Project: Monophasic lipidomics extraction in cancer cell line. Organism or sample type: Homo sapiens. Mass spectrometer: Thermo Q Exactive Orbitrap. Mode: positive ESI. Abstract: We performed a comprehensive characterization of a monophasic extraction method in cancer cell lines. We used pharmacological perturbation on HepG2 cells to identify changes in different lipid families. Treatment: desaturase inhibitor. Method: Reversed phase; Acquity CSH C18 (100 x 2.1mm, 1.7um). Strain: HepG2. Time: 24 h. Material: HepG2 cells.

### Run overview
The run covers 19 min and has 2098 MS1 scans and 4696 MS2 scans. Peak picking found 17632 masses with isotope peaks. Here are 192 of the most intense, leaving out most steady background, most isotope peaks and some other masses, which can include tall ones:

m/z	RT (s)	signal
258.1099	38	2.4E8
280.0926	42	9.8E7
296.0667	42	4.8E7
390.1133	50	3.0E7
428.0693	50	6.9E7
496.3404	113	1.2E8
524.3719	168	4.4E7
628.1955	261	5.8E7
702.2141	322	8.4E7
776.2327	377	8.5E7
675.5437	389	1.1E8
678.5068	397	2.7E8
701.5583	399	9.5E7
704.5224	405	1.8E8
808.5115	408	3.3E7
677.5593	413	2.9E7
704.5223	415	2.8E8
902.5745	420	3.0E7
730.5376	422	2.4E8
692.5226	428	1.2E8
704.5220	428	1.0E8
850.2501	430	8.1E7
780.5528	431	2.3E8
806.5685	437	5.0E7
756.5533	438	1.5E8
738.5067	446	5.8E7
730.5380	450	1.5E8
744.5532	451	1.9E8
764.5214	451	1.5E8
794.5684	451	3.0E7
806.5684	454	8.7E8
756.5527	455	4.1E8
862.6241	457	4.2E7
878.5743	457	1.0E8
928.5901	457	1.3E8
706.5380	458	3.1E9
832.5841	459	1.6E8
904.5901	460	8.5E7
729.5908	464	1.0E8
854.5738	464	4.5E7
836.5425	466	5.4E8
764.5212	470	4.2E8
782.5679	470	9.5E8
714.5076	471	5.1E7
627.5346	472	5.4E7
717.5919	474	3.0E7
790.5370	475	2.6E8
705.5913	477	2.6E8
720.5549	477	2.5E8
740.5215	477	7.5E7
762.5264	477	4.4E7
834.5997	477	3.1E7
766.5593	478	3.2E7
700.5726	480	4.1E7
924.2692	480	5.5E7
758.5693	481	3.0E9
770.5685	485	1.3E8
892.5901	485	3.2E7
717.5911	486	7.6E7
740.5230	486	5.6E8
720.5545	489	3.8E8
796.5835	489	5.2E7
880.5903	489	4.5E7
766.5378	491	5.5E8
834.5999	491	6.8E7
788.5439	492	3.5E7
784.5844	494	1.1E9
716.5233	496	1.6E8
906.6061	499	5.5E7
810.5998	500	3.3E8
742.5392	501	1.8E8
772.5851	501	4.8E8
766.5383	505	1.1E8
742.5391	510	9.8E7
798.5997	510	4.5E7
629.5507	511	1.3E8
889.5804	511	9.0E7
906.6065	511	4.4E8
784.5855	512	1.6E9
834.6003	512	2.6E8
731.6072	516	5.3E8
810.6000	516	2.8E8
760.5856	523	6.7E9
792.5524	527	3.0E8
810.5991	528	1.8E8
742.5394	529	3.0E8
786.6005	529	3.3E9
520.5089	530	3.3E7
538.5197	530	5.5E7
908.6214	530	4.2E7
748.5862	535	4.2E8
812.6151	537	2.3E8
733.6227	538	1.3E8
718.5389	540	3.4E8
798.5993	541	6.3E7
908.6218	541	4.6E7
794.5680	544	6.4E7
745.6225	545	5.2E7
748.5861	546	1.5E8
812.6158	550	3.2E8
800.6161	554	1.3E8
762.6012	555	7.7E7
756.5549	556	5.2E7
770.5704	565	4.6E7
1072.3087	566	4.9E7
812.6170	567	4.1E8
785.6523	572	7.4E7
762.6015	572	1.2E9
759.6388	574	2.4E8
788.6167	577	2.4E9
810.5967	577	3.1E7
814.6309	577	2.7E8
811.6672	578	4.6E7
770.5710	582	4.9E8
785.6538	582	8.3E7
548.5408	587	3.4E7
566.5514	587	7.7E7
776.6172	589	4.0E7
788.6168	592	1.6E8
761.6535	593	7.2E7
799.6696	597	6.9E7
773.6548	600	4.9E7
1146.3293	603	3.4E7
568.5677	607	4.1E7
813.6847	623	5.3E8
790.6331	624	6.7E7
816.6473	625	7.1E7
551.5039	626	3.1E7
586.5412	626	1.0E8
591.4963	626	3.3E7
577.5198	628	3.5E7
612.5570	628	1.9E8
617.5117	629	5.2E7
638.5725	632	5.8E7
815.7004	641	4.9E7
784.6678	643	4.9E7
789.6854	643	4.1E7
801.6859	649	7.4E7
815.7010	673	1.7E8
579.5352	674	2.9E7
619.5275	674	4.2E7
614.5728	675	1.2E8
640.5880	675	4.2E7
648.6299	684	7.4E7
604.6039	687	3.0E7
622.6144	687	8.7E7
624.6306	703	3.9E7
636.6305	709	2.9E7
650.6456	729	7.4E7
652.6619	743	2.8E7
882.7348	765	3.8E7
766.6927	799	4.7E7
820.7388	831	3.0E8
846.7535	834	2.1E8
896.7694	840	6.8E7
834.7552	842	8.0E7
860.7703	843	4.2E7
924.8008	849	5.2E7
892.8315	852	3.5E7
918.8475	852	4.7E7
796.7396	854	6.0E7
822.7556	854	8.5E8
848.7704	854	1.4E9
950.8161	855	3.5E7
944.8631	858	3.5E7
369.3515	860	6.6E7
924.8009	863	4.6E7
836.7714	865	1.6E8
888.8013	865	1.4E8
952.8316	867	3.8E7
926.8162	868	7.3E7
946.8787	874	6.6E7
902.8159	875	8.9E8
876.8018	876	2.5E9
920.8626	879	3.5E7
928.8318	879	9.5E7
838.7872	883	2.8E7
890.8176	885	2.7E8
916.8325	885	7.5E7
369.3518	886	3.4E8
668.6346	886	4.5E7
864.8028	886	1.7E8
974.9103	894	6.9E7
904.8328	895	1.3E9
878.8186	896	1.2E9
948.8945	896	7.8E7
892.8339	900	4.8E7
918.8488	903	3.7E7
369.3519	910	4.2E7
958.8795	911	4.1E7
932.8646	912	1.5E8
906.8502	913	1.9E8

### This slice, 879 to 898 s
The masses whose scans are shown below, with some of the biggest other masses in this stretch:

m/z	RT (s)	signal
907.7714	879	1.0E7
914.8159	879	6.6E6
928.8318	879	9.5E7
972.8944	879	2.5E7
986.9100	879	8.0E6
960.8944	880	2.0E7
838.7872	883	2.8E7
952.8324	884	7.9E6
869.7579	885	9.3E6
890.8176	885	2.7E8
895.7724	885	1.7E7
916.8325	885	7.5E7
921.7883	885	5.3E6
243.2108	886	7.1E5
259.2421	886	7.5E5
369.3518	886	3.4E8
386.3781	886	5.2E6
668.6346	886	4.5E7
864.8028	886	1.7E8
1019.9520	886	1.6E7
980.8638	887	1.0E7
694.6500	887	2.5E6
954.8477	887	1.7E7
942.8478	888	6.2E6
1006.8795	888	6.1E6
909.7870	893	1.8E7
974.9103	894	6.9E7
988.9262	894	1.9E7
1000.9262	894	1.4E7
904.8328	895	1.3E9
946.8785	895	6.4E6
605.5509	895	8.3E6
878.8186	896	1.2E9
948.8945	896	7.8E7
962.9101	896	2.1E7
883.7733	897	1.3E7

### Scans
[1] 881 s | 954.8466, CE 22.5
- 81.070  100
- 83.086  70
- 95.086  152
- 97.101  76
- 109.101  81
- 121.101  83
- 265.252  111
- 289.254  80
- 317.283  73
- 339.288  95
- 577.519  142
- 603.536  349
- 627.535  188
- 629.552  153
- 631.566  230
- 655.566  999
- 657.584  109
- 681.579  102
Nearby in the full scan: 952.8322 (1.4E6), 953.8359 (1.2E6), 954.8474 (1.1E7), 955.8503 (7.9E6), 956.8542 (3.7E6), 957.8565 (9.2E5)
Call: Level 3: TG 58:5 | C61H108O6 | [M+NH4]+.

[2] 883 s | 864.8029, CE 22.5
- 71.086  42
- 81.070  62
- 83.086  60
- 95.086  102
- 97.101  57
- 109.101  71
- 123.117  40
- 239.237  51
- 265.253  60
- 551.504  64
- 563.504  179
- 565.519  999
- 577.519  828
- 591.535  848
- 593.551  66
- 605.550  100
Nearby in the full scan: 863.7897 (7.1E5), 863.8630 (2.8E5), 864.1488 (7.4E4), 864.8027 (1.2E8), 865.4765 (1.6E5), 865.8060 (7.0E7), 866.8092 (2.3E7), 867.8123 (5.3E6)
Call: Lipid: TG 51:1 (C54H102O6, [M+NH4]+).

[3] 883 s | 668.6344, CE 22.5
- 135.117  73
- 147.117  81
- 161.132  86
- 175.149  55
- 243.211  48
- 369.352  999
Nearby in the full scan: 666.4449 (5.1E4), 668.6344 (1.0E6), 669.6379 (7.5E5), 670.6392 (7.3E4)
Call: Fragments are those of a cholesteryl ester. Mass fits CE 18:1, C45H78O2, as [M+NH4]+.

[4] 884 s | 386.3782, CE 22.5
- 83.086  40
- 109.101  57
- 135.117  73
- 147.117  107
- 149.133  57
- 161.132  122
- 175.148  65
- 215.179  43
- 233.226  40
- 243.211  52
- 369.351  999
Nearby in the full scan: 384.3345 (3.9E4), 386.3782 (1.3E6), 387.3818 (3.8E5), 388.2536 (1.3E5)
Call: The ion is C27H48N+.

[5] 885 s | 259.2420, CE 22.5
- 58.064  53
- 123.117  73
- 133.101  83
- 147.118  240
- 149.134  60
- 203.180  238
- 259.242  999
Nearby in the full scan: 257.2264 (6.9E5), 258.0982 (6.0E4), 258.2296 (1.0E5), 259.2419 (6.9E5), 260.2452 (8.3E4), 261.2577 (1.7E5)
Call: Mass differences fit C4H8 to 203.180. Tentative composition C19H31+.

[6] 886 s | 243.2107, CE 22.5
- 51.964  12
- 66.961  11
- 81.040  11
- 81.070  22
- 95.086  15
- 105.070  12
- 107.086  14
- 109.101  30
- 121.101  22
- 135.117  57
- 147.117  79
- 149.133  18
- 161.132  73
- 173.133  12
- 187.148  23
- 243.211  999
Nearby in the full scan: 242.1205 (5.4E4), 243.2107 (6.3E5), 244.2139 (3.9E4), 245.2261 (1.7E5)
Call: The ion is C18H27+.

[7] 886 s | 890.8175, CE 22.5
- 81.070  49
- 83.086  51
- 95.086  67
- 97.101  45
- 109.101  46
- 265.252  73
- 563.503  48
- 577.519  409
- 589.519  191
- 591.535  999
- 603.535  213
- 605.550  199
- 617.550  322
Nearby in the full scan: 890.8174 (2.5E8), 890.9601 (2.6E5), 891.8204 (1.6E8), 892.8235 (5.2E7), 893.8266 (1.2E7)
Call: Lipid: TG 53:2 (C56H104O6, [M+NH4]+).

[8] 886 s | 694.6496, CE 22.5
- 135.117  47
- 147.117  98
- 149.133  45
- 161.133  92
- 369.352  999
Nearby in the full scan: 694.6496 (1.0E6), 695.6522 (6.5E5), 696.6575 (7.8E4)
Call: CE 20:2, C47H80O2, [M+NH4]+; cholesteryl ester by its class-specific fragments.

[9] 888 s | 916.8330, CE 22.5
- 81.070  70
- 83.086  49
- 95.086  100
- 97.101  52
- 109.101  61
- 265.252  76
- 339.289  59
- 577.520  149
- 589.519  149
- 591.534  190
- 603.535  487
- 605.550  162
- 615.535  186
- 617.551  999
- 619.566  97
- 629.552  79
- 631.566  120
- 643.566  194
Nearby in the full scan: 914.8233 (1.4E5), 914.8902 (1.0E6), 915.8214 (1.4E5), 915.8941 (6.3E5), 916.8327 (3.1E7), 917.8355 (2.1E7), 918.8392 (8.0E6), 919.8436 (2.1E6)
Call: [M+NH4]+ of TG 55:3, C58H106O6 (rule-based lipid annotation).

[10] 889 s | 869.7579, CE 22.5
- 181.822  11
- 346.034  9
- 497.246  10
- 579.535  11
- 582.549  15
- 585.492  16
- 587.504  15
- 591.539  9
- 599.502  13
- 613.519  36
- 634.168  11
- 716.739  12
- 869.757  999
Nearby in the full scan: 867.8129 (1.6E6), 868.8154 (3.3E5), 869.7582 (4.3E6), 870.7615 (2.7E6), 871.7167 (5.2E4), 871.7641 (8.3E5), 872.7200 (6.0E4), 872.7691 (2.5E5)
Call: Elutes with scan 2, and together they fit one molecule, C54H102O6, as [M+NH4]+ there and [M+Na]+ here. That would make the ion C54H102NaO6+.

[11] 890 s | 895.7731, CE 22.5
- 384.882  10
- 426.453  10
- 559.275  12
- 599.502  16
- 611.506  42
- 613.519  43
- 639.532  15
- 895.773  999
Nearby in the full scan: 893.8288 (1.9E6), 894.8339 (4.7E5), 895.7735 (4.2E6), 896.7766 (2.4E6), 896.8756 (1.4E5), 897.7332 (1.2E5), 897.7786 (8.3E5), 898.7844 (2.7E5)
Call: Appears at about the same time as scan 7, and together they fit one molecule, C56H104O6, as [M+NH4]+ there and [M+Na]+ here. The ion is then C56H104NaO6+.

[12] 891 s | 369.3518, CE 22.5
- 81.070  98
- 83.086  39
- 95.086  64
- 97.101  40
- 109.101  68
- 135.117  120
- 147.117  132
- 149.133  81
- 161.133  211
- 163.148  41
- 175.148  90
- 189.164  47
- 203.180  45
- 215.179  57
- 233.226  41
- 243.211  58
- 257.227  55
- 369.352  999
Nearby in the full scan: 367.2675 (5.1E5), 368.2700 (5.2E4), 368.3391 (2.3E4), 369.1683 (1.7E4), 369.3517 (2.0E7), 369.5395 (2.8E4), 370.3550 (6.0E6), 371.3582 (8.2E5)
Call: The ion is C27H45+. Class: Steroids and steroid derivatives.

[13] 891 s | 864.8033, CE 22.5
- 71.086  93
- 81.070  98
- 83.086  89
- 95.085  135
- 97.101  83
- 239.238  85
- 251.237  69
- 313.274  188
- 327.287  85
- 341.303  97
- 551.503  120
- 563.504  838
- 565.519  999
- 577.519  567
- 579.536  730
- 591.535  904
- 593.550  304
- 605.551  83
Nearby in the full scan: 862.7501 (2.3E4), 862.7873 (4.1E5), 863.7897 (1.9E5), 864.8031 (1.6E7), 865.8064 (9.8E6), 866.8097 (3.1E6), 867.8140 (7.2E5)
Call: Level 3: TG 51:1 | C54H102O6 | [M+NH4]+.

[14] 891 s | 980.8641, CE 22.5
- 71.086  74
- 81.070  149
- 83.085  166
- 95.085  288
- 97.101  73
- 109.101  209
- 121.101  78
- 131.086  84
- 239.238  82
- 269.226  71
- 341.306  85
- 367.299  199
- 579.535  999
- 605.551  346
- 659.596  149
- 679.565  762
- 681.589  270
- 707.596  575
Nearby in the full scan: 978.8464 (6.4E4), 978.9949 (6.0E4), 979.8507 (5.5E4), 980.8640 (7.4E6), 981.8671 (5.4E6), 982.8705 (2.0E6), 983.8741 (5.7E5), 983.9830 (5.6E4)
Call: The ion is C63H114NO6+. Class: Glycerolipids.

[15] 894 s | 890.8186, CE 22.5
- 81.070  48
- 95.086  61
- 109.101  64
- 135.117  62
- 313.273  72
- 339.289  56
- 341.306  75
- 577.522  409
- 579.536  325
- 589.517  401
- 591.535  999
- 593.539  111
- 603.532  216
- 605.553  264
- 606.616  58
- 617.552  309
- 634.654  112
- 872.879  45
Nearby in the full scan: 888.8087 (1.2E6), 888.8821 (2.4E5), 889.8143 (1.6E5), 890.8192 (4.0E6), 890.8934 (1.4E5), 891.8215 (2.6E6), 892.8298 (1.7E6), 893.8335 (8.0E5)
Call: Lipid: TG 53:2 (C56H104O6, [M+NH4]+).

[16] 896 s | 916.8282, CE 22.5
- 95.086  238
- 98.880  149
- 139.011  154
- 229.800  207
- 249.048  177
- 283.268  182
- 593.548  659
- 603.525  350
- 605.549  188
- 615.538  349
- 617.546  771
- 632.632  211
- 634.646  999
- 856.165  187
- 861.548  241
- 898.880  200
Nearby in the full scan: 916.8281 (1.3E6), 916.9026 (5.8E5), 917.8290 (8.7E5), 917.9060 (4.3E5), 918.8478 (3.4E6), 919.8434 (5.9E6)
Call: The ion is C58H110NO6+. This scan alone may not settle the call.

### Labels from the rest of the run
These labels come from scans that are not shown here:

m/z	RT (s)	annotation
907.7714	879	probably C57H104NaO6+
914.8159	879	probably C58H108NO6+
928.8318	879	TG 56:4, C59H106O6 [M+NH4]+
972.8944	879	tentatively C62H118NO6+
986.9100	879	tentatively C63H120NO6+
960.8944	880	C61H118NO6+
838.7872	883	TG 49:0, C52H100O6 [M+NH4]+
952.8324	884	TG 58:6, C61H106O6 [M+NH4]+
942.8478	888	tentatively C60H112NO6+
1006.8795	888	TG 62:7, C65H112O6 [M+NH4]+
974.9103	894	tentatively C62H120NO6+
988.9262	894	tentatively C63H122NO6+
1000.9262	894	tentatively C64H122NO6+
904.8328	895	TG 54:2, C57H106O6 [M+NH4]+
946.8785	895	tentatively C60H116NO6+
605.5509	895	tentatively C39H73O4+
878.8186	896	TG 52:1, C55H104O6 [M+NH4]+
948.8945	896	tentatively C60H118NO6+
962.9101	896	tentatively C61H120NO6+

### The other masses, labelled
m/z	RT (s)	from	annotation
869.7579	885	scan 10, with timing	probably [M+Na]+ of the molecule that gives 864.8028 (TG 51:1)
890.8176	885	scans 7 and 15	TG 53:2, C56H104O6 [M+NH4]+
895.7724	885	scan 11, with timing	probably [M+Na]+ of the molecule that gives 890.8176 (TG 53:2)
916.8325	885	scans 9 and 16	TG 55:3, C58H106O6 [M+NH4]+
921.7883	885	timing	probably [M+Na]+ of the molecule that gives 916.8325 (TG 55:3)
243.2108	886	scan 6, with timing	C18H27+, probably an in-source fragment of the molecule that gives 369.3518 (C27H45+)
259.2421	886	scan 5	tentatively C19H31+
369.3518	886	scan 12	C27H45+
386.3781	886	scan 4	C27H48N+
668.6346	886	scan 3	CE 18:1, C45H78O2 [M+NH4]+
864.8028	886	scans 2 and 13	TG 51:1, C54H102O6 [M+NH4]+
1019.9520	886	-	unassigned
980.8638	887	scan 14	C63H114NO6+
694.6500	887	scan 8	CE 20:2, C47H80O2 [M+NH4]+
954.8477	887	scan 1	TG 58:5, C61H108O6 [M+NH4]+
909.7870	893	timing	probably [M+Na]+ of the molecule that gives 904.8328 (TG 54:2)
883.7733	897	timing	probably [M+Na]+ of the molecule that gives 878.8186 (TG 52:1)

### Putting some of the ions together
- At 885 s, 2 masses probably come from one molecule, TG 53:2 (C56H104O6): 890.8176 [M+NH4]+ and 895.7724 [M+Na]+.
- At 885 s, 2 masses probably come from one molecule, TG 55:3 (C58H106O6): 916.8325 [M+NH4]+ and 921.7883 [M+Na]+.
- At 886 s, 2 masses probably come from one molecule, TG 51:1 (C54H102O6): 864.8028 [M+NH4]+ and 869.7579 [M+Na]+.
- At 895 s, 2 masses probably come from one molecule, TG 54:2 (C57H106O6): 904.8328 [M+NH4]+ and 909.7870 [M+Na]+.
- At 896 s, 2 masses probably come from one molecule, TG 52:1 (C55H104O6): 878.8186 [M+NH4]+ and 883.7733 [M+Na]+.